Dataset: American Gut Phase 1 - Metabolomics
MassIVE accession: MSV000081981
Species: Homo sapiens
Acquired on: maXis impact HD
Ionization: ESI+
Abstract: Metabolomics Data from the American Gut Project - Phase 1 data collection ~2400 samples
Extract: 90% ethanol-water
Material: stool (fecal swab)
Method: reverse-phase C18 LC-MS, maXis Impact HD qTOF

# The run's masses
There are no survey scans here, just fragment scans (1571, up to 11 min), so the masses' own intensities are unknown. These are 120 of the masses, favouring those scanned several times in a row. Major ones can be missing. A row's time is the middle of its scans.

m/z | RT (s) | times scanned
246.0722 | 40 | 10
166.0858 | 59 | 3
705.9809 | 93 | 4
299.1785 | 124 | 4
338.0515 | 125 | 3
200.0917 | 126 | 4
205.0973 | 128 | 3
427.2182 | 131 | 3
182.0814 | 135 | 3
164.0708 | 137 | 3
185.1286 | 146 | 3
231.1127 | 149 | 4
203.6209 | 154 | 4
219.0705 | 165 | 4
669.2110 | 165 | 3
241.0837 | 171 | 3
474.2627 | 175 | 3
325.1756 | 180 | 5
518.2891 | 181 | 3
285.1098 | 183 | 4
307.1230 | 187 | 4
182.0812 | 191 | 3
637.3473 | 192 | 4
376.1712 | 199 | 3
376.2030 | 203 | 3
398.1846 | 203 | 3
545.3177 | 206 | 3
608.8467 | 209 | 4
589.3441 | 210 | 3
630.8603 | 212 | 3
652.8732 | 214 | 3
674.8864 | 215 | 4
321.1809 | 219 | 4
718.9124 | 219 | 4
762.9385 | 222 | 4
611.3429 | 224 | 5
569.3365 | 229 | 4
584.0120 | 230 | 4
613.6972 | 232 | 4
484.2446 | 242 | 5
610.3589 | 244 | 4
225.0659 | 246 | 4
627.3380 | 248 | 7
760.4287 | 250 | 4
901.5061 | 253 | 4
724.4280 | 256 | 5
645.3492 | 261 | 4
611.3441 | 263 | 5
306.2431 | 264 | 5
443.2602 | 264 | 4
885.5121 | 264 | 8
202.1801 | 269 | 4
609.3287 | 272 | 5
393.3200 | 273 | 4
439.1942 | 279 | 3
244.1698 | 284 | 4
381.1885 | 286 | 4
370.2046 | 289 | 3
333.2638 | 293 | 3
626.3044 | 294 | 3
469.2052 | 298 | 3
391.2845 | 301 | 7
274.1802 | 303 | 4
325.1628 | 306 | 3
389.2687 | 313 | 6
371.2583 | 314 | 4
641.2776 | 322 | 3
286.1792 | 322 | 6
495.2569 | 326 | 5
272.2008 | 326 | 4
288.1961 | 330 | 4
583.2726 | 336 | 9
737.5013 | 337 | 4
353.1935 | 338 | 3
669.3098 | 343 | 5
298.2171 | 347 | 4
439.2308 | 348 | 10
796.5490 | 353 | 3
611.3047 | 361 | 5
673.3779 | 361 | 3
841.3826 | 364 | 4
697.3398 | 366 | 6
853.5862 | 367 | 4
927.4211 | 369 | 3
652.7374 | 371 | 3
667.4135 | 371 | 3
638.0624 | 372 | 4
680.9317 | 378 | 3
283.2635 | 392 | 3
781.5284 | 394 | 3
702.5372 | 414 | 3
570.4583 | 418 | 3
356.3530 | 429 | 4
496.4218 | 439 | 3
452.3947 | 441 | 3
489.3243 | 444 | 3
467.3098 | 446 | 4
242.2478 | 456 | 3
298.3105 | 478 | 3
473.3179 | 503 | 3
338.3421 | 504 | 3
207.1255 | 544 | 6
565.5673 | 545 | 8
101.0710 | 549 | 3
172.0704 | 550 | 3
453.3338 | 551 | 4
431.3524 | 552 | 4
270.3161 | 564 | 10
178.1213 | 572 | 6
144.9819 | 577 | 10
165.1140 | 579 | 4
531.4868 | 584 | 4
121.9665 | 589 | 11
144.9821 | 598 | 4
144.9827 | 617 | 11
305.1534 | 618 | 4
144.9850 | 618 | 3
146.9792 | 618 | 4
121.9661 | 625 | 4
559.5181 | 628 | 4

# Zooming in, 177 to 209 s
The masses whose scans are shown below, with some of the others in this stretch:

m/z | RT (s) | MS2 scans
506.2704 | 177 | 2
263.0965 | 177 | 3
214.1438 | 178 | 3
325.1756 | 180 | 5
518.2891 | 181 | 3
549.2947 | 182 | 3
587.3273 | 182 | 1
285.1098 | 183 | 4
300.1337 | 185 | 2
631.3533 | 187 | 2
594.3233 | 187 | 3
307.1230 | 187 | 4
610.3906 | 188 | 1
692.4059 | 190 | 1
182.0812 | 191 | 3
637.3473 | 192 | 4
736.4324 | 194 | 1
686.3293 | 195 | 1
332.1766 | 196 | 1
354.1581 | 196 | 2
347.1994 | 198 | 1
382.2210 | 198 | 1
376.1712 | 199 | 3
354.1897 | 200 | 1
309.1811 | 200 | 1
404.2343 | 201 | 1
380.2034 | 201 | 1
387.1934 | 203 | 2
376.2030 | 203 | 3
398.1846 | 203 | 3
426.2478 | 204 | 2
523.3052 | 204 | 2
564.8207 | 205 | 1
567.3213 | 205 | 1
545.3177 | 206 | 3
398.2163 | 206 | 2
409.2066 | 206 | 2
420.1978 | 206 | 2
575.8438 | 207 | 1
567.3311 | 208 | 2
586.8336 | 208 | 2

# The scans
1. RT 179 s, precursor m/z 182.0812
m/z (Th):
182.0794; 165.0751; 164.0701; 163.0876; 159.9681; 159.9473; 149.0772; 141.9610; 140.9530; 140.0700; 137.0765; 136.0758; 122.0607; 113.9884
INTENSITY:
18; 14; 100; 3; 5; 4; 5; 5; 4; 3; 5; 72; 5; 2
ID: Peaks explained: 164.0701 C9H10NO2+, 136.0758 C8H10NO+, 122.0607 C7H8NO+. Likely formula C9H11NO3 ([M+H]+, ion C9H12NO3+). Estimated probability 0.98.

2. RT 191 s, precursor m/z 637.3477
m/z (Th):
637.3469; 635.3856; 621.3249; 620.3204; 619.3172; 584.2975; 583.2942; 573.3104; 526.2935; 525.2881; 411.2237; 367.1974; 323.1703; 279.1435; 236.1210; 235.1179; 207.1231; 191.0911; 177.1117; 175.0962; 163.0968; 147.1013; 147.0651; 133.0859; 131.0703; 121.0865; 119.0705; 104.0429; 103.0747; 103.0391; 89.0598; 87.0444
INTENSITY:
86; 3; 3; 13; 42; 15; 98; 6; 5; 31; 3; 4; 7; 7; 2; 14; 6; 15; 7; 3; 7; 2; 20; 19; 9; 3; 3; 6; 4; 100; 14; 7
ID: Small ions: 131.0703 C6H11O3+, 103.0391 C4H7O3+, 89.0598 C4H9O2+, 87.0444 C4H7O2+. No confident formula. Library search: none.

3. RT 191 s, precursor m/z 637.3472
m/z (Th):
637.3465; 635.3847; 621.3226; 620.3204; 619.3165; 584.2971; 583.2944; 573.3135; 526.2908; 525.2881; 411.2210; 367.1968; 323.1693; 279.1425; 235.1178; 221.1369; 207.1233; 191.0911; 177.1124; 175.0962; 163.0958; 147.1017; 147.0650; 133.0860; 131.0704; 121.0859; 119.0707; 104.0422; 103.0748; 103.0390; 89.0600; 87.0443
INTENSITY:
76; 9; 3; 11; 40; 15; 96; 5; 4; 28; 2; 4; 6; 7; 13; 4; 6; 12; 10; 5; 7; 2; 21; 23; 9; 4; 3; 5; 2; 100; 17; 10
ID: Small ions: 131.0704 C6H11O3+, 103.0390 C4H7O3+, 89.0600 C4H9O2+, 87.0443 C4H7O2+. Formula candidates: C36H49N2O8+ 0.11. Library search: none.

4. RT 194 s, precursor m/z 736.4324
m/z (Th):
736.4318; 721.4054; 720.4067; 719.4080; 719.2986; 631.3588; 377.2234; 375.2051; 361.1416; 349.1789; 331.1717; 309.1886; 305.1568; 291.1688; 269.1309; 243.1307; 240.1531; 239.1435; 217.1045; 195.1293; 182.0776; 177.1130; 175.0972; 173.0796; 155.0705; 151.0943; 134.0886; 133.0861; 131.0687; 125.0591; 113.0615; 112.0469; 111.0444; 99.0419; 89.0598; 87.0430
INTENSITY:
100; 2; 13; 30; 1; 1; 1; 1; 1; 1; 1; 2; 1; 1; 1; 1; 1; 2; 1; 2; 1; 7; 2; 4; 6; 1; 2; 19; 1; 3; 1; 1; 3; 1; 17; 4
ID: Fragment formulas: 719.4080 C32H63O17+, 89.0598 C4H9O2+. Ion formula probably C32H66NO17+. Estimated probability 0.56.

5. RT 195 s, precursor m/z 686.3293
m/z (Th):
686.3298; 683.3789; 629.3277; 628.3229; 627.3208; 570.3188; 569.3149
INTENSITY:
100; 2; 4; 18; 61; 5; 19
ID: Formula candidates: C33H53NO12P+ 0.15. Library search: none.

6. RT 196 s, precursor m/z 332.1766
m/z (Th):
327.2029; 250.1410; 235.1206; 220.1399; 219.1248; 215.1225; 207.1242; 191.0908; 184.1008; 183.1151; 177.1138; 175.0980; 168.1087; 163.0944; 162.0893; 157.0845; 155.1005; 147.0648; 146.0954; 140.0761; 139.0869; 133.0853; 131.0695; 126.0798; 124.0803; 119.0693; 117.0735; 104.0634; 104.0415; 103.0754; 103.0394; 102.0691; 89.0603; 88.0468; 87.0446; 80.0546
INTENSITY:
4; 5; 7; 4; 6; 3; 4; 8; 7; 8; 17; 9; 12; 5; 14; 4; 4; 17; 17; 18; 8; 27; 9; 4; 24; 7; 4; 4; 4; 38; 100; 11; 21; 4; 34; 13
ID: Small ions: 146.0954 C10H12N+, 103.0754 C5H11O2+, 103.0394 C4H7O3+, 89.0603 C4H9O2+, 87.0446 C4H7O2+. No confident formula. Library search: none.

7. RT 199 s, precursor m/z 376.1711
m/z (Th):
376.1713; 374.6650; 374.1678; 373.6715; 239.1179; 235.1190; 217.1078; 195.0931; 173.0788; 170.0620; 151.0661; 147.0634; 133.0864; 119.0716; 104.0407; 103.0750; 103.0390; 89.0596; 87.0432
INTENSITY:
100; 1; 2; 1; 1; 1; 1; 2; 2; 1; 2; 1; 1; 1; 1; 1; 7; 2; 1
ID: Small ions: 103.0390 C4H7O3+, 89.0596 C4H9O2+, 87.0432 C4H7O2+. No confident formula. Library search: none.

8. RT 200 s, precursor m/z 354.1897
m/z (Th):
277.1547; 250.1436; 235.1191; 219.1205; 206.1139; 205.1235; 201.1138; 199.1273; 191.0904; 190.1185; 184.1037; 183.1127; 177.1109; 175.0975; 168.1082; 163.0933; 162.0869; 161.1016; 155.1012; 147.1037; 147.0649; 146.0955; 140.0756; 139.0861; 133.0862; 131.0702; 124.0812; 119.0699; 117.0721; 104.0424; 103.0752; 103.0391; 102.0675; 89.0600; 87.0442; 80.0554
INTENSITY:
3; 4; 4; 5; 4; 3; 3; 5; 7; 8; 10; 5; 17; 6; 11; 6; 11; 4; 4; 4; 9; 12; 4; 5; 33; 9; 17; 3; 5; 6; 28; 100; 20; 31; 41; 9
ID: Ion formula probably C18H28NO6+. This scan alone may not settle the call. Estimated probability 0.63.
Ranked candidates for C18H27NO6 [M+H]+: CCC(C)C(NC(=O)CC1CCC(=O)C1CC=CCC(=O)O)C(=O)O (0.12); not listed (0.88)

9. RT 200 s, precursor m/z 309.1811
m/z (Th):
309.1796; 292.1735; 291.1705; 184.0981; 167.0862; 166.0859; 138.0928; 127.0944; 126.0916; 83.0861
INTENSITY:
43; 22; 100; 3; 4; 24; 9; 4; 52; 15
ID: Losses from the precursor: H2O to 291.1705. Likely formula C16H24N2O4 ([M+H]+, ion C16H25N2O4+). This scan alone may not settle the call. Estimated probability 0.71.

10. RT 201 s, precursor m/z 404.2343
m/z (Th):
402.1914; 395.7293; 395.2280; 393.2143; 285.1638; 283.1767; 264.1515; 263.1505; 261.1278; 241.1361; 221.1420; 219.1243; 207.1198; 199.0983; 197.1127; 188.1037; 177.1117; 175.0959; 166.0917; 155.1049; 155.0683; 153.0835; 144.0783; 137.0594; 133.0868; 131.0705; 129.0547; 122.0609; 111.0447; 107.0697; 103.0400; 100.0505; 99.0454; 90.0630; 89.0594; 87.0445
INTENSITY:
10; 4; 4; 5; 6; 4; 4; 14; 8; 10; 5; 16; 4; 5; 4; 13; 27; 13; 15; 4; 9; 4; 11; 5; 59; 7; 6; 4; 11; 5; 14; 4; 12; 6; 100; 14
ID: Small ions: 131.0705 C6H11O3+, 129.0547 C6H9O3+, 111.0447 C6H7O2+, 89.0594 C4H9O2+, 87.0445 C4H7O2+. No confident formula. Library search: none.

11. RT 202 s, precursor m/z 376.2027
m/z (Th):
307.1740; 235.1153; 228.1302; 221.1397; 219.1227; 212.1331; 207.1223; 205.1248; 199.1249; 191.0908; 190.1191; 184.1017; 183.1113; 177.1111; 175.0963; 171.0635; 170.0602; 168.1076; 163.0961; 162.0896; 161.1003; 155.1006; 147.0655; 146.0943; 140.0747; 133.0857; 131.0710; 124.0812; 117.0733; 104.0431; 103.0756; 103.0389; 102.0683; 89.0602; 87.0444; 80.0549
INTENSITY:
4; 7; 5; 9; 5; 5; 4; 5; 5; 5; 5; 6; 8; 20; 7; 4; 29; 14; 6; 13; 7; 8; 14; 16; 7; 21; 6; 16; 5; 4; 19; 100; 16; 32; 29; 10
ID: Reads as magnesium adduct ion (MgC13H33N2O7Na+). Estimated probability 0.59.

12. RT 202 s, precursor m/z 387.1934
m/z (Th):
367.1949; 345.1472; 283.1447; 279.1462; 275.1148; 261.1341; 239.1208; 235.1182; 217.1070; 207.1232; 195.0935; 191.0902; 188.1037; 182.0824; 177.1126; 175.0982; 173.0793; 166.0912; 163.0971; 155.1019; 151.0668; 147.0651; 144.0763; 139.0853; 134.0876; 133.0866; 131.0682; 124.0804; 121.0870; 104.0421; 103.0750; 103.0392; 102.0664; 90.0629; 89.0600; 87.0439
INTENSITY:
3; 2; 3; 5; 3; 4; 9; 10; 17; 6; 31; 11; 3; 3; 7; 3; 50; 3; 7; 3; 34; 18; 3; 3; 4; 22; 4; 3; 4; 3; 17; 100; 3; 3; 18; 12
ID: Reads as magnesium adduct ion (MgC17H33NO5S+). Estimated probability 0.57.

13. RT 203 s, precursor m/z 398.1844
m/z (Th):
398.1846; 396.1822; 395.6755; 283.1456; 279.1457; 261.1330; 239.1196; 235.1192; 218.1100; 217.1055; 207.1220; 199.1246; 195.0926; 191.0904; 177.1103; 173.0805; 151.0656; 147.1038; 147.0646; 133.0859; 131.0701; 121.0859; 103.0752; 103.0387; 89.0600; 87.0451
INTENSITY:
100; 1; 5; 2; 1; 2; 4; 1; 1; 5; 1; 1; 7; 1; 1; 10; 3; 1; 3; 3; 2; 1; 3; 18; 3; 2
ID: Reads as magnesium adduct ion (MgC18H32NO5S+). Estimated probability 0.53.

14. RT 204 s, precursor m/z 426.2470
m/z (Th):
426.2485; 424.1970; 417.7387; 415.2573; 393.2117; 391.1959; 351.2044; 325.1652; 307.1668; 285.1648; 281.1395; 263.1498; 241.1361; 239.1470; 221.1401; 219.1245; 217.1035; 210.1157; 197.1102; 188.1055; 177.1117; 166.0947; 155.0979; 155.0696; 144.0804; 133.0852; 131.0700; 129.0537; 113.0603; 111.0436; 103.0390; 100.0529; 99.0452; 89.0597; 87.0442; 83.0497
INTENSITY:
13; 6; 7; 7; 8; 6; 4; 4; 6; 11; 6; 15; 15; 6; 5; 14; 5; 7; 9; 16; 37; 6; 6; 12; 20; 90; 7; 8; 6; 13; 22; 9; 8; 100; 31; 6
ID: Small ions: 144.0804 C10H10N+, 103.0390 C4H7O3+, 89.0597 C4H9O2+, 87.0442 C4H7O2+, 83.0497 C5H7O+. No confident formula. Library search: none.

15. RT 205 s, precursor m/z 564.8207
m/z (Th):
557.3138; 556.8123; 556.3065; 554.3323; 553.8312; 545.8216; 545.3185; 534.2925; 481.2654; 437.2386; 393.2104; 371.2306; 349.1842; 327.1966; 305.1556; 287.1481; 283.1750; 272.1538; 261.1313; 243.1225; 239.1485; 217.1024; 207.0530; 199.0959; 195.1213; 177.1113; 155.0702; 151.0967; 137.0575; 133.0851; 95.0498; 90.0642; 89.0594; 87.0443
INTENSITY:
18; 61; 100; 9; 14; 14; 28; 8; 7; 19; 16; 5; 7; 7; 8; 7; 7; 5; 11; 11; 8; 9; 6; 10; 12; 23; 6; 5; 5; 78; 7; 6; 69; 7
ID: Small ions: 155.0702 C8H11O3+, 95.0498 C6H7O+, 89.0594 C4H9O2+, 87.0443 C4H7O2+. No confident formula. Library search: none.

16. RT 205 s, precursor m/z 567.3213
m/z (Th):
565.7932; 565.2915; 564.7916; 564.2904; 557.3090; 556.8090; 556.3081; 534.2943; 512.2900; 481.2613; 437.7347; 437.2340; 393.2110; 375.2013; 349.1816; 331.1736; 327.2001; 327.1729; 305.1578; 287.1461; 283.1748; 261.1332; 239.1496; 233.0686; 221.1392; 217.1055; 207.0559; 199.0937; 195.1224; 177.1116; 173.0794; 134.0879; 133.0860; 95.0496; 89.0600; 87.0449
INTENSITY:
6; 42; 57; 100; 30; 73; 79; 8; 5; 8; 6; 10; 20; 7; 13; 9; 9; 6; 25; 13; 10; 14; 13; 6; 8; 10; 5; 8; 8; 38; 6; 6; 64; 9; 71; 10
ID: Small ions: 95.0496 C6H7O+, 89.0600 C4H9O2+. No confident formula. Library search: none.

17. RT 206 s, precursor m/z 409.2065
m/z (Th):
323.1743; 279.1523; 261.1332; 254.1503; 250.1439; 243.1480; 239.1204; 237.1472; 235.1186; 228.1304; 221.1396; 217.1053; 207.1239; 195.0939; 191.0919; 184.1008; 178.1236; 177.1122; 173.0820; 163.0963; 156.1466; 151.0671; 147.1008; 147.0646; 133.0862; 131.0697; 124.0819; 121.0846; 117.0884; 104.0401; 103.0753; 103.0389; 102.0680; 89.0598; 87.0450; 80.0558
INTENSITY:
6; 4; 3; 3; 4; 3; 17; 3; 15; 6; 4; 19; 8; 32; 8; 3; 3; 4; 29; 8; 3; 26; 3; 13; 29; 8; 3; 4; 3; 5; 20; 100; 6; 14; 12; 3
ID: Ion formula probably C18H33O10+. Estimated probability 0.81.

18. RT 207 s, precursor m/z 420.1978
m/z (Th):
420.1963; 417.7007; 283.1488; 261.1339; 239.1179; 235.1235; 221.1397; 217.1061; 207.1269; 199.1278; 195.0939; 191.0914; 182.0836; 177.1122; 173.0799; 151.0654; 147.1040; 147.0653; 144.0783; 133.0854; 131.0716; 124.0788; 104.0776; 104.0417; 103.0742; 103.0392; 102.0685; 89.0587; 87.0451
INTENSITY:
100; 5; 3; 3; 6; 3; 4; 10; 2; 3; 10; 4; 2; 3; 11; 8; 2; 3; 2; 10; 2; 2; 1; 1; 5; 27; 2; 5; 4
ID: Reads as magnesium adduct ion (MgC16H33N4O5Cl+). Estimated probability 0.52.

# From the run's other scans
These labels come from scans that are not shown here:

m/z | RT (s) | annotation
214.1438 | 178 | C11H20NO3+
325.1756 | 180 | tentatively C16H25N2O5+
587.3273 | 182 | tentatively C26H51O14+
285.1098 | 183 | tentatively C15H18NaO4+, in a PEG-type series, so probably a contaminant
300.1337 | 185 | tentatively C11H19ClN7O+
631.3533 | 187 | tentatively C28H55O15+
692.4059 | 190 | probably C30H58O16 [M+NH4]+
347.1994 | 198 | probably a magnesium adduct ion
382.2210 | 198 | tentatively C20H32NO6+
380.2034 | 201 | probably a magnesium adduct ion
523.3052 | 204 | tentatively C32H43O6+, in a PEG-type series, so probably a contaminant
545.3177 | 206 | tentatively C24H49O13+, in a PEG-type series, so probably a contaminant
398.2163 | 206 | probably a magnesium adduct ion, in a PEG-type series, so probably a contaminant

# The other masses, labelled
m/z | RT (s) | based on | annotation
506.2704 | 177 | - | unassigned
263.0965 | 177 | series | probably a PEG-type polymer or detergent, in a series with steps of C2H4O
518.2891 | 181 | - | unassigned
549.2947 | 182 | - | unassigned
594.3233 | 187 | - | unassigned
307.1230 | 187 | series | probably a PEG-type polymer or detergent, in a series with steps of C2H4O
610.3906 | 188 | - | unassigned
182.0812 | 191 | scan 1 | probably C9H11NO3 [M+H]+
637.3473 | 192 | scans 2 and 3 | unassigned
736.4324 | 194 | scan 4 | tentatively C32H66NO17+
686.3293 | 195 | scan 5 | unassigned
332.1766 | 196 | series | probably a PEG-type polymer or detergent, in a series with steps of C2H4O
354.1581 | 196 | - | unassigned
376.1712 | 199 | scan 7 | unassigned
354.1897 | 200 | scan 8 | tentatively C18H28NO6+, in a PEG-type series, so probably a contaminant
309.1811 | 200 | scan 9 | probably C16H24N2O4 [M+H]+
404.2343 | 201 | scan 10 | unassigned
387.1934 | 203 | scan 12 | probably a magnesium adduct ion
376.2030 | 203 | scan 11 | probably a magnesium adduct ion, in a PEG-type series, so probably a contaminant
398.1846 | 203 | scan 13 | probably a magnesium adduct ion
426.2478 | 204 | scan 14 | unassigned
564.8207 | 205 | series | probably a PEG-type polymer or detergent, in a series with steps of C2H4O
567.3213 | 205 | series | probably a PEG-type polymer or detergent, in a series with steps of C2H4O
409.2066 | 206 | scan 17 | tentatively C18H33O10+
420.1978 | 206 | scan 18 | probably a magnesium adduct ion
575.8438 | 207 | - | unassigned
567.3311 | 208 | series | probably a PEG-type polymer or detergent, in a series with steps of C2H4O
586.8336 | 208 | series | probably a PEG-type polymer or detergent, in a series with steps of C2H4O